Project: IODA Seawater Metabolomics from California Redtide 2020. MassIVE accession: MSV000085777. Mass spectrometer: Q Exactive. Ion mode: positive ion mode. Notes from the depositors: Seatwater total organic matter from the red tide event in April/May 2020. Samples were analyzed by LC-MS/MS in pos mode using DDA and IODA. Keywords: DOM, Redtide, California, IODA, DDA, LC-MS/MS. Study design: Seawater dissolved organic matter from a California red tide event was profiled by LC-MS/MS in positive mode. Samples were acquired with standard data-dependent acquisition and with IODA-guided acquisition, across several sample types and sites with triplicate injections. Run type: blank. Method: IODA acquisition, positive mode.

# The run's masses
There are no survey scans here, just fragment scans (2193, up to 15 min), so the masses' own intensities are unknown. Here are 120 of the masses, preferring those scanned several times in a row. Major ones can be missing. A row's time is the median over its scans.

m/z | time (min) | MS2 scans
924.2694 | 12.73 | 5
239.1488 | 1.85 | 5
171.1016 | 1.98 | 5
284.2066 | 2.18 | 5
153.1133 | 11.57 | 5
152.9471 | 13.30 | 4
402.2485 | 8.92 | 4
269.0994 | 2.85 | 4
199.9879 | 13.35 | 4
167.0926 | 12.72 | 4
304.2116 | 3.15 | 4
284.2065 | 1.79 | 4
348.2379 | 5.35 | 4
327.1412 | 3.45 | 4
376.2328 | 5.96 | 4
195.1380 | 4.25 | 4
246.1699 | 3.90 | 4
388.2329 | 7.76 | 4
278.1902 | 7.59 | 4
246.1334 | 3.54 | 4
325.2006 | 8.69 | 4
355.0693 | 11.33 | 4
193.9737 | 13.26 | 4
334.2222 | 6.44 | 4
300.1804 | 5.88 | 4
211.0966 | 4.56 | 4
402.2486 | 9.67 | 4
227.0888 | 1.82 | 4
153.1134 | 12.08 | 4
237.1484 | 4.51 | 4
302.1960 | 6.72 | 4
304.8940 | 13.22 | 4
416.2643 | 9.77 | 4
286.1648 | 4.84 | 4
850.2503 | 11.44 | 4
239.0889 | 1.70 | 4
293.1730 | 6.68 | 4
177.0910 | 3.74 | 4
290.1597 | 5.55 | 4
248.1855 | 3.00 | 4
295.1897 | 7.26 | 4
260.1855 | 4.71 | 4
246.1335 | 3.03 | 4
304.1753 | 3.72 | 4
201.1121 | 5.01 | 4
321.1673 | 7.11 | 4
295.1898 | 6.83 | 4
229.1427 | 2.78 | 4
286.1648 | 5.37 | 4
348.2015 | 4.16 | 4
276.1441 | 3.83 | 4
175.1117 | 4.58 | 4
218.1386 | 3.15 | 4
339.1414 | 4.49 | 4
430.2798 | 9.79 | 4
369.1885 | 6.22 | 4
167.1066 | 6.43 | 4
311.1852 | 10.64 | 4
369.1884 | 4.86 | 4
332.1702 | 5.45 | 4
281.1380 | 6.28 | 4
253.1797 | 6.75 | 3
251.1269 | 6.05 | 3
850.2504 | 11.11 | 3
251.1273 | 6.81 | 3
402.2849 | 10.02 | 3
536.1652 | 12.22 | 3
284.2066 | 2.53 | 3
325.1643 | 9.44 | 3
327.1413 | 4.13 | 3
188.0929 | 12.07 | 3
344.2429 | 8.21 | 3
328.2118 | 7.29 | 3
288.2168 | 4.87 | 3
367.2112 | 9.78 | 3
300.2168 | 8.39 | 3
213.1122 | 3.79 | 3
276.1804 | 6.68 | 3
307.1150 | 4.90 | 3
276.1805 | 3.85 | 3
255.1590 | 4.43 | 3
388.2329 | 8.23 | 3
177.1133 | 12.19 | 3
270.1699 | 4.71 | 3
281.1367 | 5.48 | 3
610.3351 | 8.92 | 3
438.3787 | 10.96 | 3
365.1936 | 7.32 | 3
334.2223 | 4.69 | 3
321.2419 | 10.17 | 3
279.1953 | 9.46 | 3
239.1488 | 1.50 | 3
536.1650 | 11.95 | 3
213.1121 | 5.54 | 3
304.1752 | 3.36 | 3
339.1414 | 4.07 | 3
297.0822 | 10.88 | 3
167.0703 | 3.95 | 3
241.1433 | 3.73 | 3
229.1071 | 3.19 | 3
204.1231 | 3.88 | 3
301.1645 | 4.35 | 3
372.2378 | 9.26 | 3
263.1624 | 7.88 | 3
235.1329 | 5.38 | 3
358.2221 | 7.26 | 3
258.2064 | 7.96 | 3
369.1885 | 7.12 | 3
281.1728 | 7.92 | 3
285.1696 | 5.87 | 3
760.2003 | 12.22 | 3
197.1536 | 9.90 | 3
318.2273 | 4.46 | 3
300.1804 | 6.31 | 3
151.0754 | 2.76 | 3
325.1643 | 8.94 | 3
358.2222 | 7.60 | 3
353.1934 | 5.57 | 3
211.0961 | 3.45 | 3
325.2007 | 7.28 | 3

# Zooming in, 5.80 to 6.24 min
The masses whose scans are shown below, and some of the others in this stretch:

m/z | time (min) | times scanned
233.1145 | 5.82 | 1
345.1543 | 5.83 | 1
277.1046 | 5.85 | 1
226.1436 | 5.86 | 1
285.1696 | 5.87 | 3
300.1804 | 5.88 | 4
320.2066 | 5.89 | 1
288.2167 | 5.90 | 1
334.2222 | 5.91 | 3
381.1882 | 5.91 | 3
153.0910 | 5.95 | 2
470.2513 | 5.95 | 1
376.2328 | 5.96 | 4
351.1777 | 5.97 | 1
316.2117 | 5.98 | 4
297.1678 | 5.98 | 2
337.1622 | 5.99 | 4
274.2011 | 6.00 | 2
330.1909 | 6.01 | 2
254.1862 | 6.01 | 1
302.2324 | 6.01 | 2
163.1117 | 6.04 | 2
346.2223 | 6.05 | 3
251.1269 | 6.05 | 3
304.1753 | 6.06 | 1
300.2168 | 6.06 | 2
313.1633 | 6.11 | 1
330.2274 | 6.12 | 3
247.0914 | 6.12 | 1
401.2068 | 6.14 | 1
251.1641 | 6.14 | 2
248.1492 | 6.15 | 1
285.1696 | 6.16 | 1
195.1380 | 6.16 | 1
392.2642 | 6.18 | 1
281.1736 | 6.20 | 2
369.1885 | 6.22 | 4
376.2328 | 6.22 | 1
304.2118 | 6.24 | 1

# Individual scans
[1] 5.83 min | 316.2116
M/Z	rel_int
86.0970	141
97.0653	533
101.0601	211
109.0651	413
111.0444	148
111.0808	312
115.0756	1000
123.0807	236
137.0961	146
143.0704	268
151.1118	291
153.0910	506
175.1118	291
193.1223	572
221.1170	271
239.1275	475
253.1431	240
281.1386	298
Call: Ion formula probably C16H30NO5+. (p = 0.84).
Peak assignments: 253.1431 C14H21O4+; 239.1275 C13H19O4+; 221.1170 C13H17O3+; 153.0910 C9H13O2+ (loss of C7H17NO3); 151.1118 C10H15O+ (loss of C6H15NO4); 143.0704 C7H11O3+ (loss of C9H19NO2); 115.0756 C6H11O2+; 111.0808 C7H11O+; 111.0444 C6H7O2+; 109.0651 C7H9O+; 101.0601 C5H9O2+; 97.0653 C6H9O+

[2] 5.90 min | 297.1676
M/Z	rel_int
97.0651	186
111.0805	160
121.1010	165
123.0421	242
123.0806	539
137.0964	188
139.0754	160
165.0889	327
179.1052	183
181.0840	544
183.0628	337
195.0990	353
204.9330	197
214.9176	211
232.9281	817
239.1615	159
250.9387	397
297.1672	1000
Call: No annotation.

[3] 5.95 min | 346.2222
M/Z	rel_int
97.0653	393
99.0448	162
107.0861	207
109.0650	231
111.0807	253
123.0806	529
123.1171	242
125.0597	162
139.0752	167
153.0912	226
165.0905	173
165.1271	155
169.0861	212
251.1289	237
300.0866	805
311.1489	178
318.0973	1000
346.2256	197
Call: Ion formula probably C17H32NO6+. A better scan would help confirm this. (p = 0.75).
Peak assignments: 346.2256 C17H32NO6+ precursor; 251.1289 C14H19O4+; 169.0861 C9H13O3+ (loss of C8H19NO3); 165.1271 C11H17O+ (loss of C6H15NO5); 153.0912 C9H13O2+ (loss of C8H19NO4); 139.0752 C8H11O2+; 125.0597 C7H9O2+; 123.1171 C9H15+; 111.0807 C7H11O+; 109.0650 C7H9O+; 107.0861 C8H11+; 99.0448 C5H7O2+; 97.0653 C6H9O+

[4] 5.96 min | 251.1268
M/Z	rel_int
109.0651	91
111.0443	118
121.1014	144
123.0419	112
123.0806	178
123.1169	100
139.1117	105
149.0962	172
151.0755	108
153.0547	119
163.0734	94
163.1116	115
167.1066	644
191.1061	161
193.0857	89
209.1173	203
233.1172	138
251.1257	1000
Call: Likely formula C12H20O4 ([M+Na]+, ion C12H20NaO4+). (p = 0.74).
Peak assignments: 251.1257 C12H20NaO4+ precursor; 209.1173 C12H17O3+; 167.1066 C10H15O2+ (loss of C2H5NaO2); 163.1116 C11H15O+; 163.0734 C8H12NaO2+ (loss of C4H8O2); 153.0547 C8H9O3+; 151.0755 C9H11O2+; 149.0962 C10H13O+; 139.1117 C9H15O+ (loss of C3H5NaO3); 123.1169 C9H15+ (loss of C3H5NaO4); 123.0419 C5H8NaO2+ (loss of C7H12O2); 111.0443 C6H7O2+ (loss of C6H13NaO2); 109.0651 C7H9O+ (loss of C5H11NaO3)

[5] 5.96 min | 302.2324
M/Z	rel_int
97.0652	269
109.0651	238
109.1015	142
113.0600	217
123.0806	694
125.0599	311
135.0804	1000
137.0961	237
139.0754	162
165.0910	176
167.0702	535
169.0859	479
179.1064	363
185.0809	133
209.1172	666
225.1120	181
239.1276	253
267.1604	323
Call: Ion formula probably C16H32NO4+. (p = 0.72).
Peak assignments: 165.0910 C10H13O2+; 139.0754 C8H11O2+; 135.0804 C9H11O+; 125.0599 C7H9O2+; 113.0600 C6H9O2+ (loss of C10H23NO2); 109.1015 C8H13+ (loss of C8H19NO4); 109.0651 C7H9O+; 97.0652 C6H9O+

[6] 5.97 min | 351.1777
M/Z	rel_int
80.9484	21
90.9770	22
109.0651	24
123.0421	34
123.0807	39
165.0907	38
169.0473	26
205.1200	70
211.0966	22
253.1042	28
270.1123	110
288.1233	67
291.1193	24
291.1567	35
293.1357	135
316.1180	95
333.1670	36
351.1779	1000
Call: Precursor loses H2O to 333.1670, C2H4O2 to 291.1567, C6H10O4 to 205.1200.

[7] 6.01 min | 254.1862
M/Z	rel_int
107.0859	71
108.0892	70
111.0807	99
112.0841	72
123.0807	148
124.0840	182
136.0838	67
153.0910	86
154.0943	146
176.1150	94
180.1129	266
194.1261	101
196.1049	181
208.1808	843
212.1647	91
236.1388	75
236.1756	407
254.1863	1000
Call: Likely formula C13H23N3O2 ([M+H]+, ion C13H24N3O2+). (p = 0.86).
Peak assignments: 254.1863 C13H24N3O2+ precursor; 236.1756 C13H22N3O+ (loss of H2O); 212.1647 C12H22NO2+ (loss of CH2N2); 208.1808 C12H22N3+ (loss of CH2O2); 180.1129 C9H14N3O+ (loss of C4H10O); 153.0910 C9H13O2+ (loss of C4H11N3); 111.0807 C7H11O+ (loss of C6H13N3O); 107.0859 C8H11+ (loss of C5H13N3O2)

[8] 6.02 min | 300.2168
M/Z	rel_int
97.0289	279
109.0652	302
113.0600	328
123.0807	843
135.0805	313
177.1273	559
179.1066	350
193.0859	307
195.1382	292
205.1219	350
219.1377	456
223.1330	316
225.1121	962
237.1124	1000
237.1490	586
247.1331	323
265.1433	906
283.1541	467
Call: Likely formula C16H26O4 ([M+NH4]+, ion C16H30NO4+). (p = 0.82).
Peak assignments: 237.1490 C14H21O3+; 223.1330 C13H19O3+; 219.1377 C14H19O2+; 205.1219 C13H17O2+; 195.1382 C12H19O2+ (loss of C4H11NO2); 135.0805 C9H11O+; 113.0600 C6H9O2+ (loss of C10H21NO2); 109.0652 C7H9O+ (loss of C9H21NO3); 97.0289 C5H5O2+

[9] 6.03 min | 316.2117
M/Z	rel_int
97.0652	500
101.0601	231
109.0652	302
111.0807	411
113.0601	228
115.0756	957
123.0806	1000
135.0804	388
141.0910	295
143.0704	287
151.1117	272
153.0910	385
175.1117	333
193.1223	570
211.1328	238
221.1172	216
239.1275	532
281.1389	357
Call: Ion formula probably C16H30NO5+. (p = 0.84).
Peak assignments: 239.1275 C13H19O4+; 221.1172 C13H17O3+; 211.1328 C12H19O3+ (loss of C4H11NO2); 153.0910 C9H13O2+ (loss of C7H17NO3); 151.1117 C10H15O+ (loss of C6H15NO4); 143.0704 C7H11O3+ (loss of C9H19NO2); 141.0910 C8H13O2+ (loss of C8H17NO3); 135.0804 C9H11O+; 115.0756 C6H11O2+; 113.0601 C6H9O2+; 111.0807 C7H11O+; 109.0652 C7H9O+; 101.0601 C5H9O2+; 97.0652 C6H9O+

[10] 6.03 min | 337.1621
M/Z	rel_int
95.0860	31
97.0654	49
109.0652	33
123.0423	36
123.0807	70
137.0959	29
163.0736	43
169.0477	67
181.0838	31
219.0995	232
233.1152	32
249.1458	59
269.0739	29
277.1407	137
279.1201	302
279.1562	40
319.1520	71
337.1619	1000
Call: Ion formula probably C16H26NaO6+. (p = 0.56).
Peak assignments: 337.1619 C16H26NaO6+ precursor; 319.1520 C16H24NaO5+ (loss of H2O); 279.1562 C14H24NaO4+ (loss of C2H2O2); 279.1201 C13H20NaO5+ (loss of C3H6O); 277.1407 C14H22NaO4+ (loss of C2H4O2); 249.1458 C13H22NaO3+ (loss of C3H4O3); 233.1152 C12H18NaO3+ (loss of C4H8O3); 219.0995 C11H16NaO3+ (loss of C5H10O3); 181.0838 C8H14NaO3+ (loss of C8H12O3); 169.0477 C6H10NaO4+ (loss of C10H16O2); 163.0736 C8H12NaO2+ (loss of C8H14O4); 123.0423 C5H8NaO2+; 109.0652 C7H9O+; 97.0654 C6H9O+; 95.0860 C7H11+

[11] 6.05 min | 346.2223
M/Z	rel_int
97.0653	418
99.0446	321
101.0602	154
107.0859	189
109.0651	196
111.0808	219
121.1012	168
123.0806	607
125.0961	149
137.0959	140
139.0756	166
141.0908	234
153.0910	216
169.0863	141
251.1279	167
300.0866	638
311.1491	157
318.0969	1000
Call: Ion formula probably C17H32NO6+. A better scan would help confirm this. (p = 0.75).
Peak assignments: 251.1279 C14H19O4+; 169.0863 C9H13O3+ (loss of C8H19NO3); 153.0910 C9H13O2+ (loss of C8H19NO4); 141.0908 C8H13O2+; 139.0756 C8H11O2+; 125.0961 C8H13O+; 111.0808 C7H11O+; 109.0651 C7H9O+; 107.0859 C8H11+; 101.0602 C5H9O2+; 99.0446 C5H7O2+; 97.0653 C6H9O+

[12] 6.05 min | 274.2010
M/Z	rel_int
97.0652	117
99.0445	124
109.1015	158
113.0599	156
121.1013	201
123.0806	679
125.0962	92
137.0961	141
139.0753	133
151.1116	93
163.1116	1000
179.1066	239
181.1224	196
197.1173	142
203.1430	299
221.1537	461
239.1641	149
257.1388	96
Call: Likely formula C14H24O4 ([M+NH4]+, ion C14H28NO4+). (p = 0.90).
Peak assignments: 239.1641 C14H23O3+ (loss of H2O + NH3); 221.1537 C14H21O2+ (loss of 2 H2O + NH3); 203.1430 C14H19O+; 197.1173 C11H17O3+; 181.1224 C11H17O2+; 179.1066 C11H15O2+; 163.1116 C11H15O+; 139.0753 C8H11O2+; 125.0962 C8H13O+ (loss of C6H15NO3); 113.0599 C6H9O2+ (loss of C8H19NO2); 109.1015 C8H13+ (loss of C6H15NO4); 99.0445 C5H7O2+ (loss of C9H21NO2); 97.0652 C6H9O+ (loss of C8H19NO3)

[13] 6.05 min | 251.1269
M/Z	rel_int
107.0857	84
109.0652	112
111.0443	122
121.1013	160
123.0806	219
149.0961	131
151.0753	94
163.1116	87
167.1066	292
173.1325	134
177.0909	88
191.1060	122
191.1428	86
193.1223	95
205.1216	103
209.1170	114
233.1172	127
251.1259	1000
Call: Precursor loses H2O to 233.1172, C2H2O to 209.1170, CH2O2 to 205.1216, C2H4O2 to 191.1060. Tentative formulas, best first: C14H19O4+, score 0.90. If right, neutral C14H18O4, [M+H]+. Assuming C14H19O4+: fragment formulas: 233.1172 C14H17O3+, 209.1170 C12H17O3+, 193.1223 C12H17O2+, 177.0909 C11H13O2+, 173.1325 C13H17+, 167.1066 C10H15O2+, 163.1116 C11H15O+, 151.0753 C9H11O2+, 149.0961 C10H13O+, 111.0443 C6H7O2+, 109.0652 C7H9O+, 107.0857 C8H11+. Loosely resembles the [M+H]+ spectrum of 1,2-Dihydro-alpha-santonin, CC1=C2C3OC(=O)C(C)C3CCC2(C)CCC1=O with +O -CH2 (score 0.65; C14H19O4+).

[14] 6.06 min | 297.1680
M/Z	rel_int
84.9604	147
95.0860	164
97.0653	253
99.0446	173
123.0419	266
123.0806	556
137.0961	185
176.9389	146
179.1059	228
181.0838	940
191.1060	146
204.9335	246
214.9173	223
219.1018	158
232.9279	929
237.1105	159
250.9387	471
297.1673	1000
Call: Small ions: 99.0446 C5H7O2+, 95.0860 C7H11+.

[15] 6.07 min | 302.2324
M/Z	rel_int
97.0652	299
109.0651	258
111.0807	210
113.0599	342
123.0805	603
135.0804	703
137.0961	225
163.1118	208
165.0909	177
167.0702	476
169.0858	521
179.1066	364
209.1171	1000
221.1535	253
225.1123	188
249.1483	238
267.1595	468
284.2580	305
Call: Ion formula probably C16H32NO4+. (p = 0.72).
Peak assignments: 221.1535 C14H21O2+; 165.0909 C10H13O2+; 163.1118 C11H15O+; 135.0804 C9H11O+; 113.0599 C6H9O2+ (loss of C10H23NO2); 111.0807 C7H11O+ (loss of C9H21NO3); 109.0651 C7H9O+; 97.0652 C6H9O+

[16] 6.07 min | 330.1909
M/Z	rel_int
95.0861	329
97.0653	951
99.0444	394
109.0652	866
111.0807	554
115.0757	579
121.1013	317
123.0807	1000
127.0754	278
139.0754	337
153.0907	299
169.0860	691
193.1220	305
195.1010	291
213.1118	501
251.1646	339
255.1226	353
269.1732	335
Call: Ion formula probably C16H28NO6+. (p = 0.59).
Peak assignments: 255.1226 C13H19O5+ (loss of C3H9NO); 251.1646 C15H23O3+ (loss of CH5NO3); 213.1118 C11H17O4+ (loss of C5H11NO2); 195.1010 C11H15O3+ (loss of C5H13NO3); 193.1220 C12H17O2+ (loss of C4H11NO4); 169.0860 C9H13O3+ (loss of C7H15NO3); 153.0907 C9H13O2+ (loss of C7H15NO4); 139.0754 C8H11O2+ (loss of C8H17NO4); 127.0754 C7H11O2+; 115.0757 C6H11O2+; 111.0807 C7H11O+; 109.0652 C7H9O+; 99.0444 C5H7O2+; 97.0653 C6H9O+; 95.0861 C7H11+

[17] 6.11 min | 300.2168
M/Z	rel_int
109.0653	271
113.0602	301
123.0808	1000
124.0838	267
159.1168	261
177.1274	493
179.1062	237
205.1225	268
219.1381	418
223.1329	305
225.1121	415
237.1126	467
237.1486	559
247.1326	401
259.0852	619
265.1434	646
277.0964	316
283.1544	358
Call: Ion formula probably C16H30NO4+. (p = 0.81).
Peak assignments: 237.1486 C14H21O3+; 223.1329 C13H19O3+; 219.1381 C14H19O2+; 205.1225 C13H17O2+; 159.1168 C12H15+; 113.0602 C6H9O2+ (loss of C10H21NO2); 109.0653 C7H9O+ (loss of C9H21NO3)

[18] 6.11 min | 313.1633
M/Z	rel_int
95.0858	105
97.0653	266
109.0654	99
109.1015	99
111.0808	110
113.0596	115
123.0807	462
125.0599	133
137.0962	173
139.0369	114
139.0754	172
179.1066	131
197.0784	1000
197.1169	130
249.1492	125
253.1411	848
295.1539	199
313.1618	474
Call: Likely formula C14H26O6 ([M+Na]+, ion C14H26NaO6+). (p = 0.70).
Peak assignments: 313.1618 C14H26NaO6+ precursor; 295.1539 C14H24NaO5+ (loss of H2O); 253.1411 C12H22NaO4+ (loss of C2H4O2); 197.1169 C11H17O3+; 197.0784 C8H14NaO4+ (loss of C6H12O2); 179.1066 C11H15O2+; 139.0754 C8H11O2+; 139.0369 C5H8NaO3+ (loss of C9H18O3); 125.0599 C7H9O2+; 113.0596 C6H9O2+; 111.0808 C7H11O+; 109.1015 C8H13+; 109.0654 C7H9O+; 97.0653 C6H9O+; 95.0858 C7H11+

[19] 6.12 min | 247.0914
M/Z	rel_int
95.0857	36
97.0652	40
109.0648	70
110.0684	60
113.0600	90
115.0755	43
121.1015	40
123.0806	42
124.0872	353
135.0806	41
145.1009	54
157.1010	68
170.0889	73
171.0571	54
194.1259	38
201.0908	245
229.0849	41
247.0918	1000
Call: Small ions: 157.1010 C12H13+, 145.1009 C11H13+, 95.0857 C7H11+.

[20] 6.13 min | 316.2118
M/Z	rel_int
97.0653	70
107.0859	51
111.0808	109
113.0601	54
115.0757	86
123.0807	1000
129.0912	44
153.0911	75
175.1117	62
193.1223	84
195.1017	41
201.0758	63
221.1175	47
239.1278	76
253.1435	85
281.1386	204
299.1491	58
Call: Likely formula C16H26O5 ([M+NH4]+, ion C16H30NO5+). (p = 0.87).
Peak assignments: 253.1435 C14H21O4+; 239.1278 C13H19O4+; 221.1175 C13H17O3+; 201.0758 C9H13O5+ (loss of C7H17N); 153.0911 C9H13O2+ (loss of C7H17NO3); 129.0912 C7H13O2+ (loss of C9H17NO3); 115.0757 C6H11O2+; 113.0601 C6H9O2+; 111.0808 C7H11O+; 107.0859 C8H11+; 97.0653 C6H9O+

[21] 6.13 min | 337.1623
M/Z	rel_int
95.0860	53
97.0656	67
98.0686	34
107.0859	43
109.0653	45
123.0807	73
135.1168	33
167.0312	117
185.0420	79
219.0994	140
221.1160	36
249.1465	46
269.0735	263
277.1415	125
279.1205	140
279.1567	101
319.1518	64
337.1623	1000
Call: Likely formula C16H26O6 ([M+Na]+, ion C16H26NaO6+). (p = 0.83).
Peak assignments: 337.1623 C16H26NaO6+ precursor; 319.1518 C16H24NaO5+ (loss of H2O); 279.1567 C14H24NaO4+ (loss of C2H2O2); 279.1205 C13H20NaO5+ (loss of C3H6O); 277.1415 C14H22NaO4+ (loss of C2H4O2); 249.1465 C13H22NaO3+ (loss of C3H4O3); 221.1160 C11H18NaO3+ (loss of C5H8O3); 219.0994 C11H16NaO3+ (loss of C5H10O3); 185.0420 C6H10NaO5+ (loss of C10H16O); 167.0312 C6H8NaO4+ (loss of C10H18O2); 135.1168 C10H15+; 109.0653 C7H9O+; 107.0859 C8H11+; 97.0656 C6H9O+; 95.0860 C7H11+

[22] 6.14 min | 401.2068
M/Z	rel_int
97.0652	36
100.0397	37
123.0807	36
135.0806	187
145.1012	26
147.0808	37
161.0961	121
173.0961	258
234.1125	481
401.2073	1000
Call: Likely formula C22H28N2O5 ([M+H]+, ion C22H29N2O5+). (p = 0.86).
Structure candidates for C22H28N2O5 [M+H]+, most likely first: CC(Cc1ccc(OCC2CNC(=O)O2)cc1)NCC(O)COc1ccccc1 (in silico): 0.20; something else: 0.80
Peak assignments: 401.2073 C22H29N2O5+ precursor; 234.1125 C13H16NO3+ (loss of C9H13NO2); 173.0961 C12H13O+; 161.0961 C11H13O+; 147.0808 C10H11O+; 145.1012 C11H13+; 135.0806 C9H11O+; 100.0397 C4H6NO2+; 97.0652 C6H9O+

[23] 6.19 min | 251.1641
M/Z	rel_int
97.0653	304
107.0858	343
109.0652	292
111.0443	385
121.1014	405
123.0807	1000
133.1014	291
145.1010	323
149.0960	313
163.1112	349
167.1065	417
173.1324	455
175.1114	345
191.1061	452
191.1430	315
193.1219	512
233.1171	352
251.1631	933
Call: The ion is C15H23O3+. (p = 1.00).
Peak assignments: 251.1631 C15H23O3+ precursor; 193.1219 C12H17O2+ (loss of C3H6O); 191.1430 C13H19O+ (loss of C2H4O2); 191.1061 C12H15O2+ (loss of C3H8O); 175.1114 C12H15O+ (loss of C3H8O2); 173.1324 C13H17+ (loss of C2H6O3); 167.1065 C10H15O2+ (loss of C5H8O); 149.0960 C10H13O+ (loss of C5H10O2); 145.1010 C11H13+ (loss of C4H10O3); 133.1014 C10H13+ (loss of C5H10O3); 111.0443 C6H7O2+ (loss of C9H16O); 109.0652 C7H9O+ (loss of C8H14O2); 107.0858 C8H11+ (loss of C7H12O3); 97.0653 C6H9O+ (loss of C9H14O2)

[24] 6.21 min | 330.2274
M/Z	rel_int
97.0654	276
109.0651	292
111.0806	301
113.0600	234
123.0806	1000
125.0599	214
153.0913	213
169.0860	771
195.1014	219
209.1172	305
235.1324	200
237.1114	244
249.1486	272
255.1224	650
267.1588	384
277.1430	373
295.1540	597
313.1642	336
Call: Likely formula C17H28O5 ([M+NH4]+, ion C17H32NO5+). (p = 0.96).
Peak assignments: 267.1588 C15H23O4+; 249.1486 C15H21O3+; 235.1324 C14H19O3+; 169.0860 C9H13O3+ (loss of C8H19NO2); 153.0913 C9H13O2+ (loss of C8H19NO3); 125.0599 C7H9O2+; 113.0600 C6H9O2+; 111.0806 C7H11O+; 109.0651 C7H9O+; 97.0654 C6H9O+

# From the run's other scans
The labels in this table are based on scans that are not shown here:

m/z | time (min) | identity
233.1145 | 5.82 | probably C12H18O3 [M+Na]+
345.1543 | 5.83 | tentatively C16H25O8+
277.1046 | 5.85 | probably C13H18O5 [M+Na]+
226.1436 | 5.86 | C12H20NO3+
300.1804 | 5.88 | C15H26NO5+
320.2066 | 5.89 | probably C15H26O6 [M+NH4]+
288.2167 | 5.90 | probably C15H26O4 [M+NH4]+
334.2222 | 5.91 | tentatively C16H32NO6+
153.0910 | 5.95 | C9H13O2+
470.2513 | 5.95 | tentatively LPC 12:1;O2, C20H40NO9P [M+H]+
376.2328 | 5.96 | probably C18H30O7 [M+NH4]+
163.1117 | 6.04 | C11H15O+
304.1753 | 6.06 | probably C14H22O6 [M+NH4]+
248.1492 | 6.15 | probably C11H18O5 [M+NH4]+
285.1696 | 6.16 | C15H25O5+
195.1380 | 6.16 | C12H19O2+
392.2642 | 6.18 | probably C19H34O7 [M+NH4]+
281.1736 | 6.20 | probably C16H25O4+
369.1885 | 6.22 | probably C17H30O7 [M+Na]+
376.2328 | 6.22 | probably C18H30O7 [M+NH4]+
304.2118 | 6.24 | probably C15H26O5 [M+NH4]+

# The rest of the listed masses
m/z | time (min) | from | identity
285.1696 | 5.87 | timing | probably [M+H-H2O]+ of the molecule that gives 320.2066 (C15H26O6)
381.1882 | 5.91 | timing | probably [M+Na]+ of the molecule that gives 376.2328 (C18H30O7)
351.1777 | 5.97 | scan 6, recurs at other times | unlabelled (perhaps background, or a peak's tail)
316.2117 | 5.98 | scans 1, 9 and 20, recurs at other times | probably C16H26O5 [M+NH4]+ (perhaps background, or a peak's tail)
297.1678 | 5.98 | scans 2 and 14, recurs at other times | unlabelled (perhaps background, or a peak's tail)
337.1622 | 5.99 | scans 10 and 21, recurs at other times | probably C16H26O6 [M+Na]+ (perhaps background, or a peak's tail)
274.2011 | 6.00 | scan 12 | probably C14H24O4 [M+NH4]+
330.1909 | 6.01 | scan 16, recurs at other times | tentatively C16H28NO6+ (perhaps background, or a peak's tail)
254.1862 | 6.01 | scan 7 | probably C13H23N3O2 [M+H]+
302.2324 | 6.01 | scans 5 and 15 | tentatively C16H32NO4+
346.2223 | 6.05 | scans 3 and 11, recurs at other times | tentatively C17H32NO6+ (perhaps background, or a peak's tail)
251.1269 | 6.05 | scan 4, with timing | probably C12H20O4 [M+Na]+, though it may just be [M+H-2H2O]+ of the molecule that gives 304.1753 (C14H22O6)
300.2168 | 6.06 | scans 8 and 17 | probably C16H26O4 [M+NH4]+
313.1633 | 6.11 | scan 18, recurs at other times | probably C14H26O6 [M+Na]+ (perhaps background, or a peak's tail)
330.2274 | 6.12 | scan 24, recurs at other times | probably C17H28O5 [M+NH4]+ (perhaps background, or a peak's tail)
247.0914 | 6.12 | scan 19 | unlabelled
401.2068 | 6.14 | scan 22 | probably C22H28N2O5 [M+H]+
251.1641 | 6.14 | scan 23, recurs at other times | C15H23O3+ (perhaps background, or a peak's tail)

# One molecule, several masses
- At 5.89 min, 2 masses probably come from one molecule, C15H26O6: 320.2066 [M+NH4]+ and 285.1696 [M+H-H2O]+.
- At 5.96 min, 2 masses probably come from one molecule, C18H30O7: 376.2328 [M+NH4]+ and 381.1882 [M+Na]+.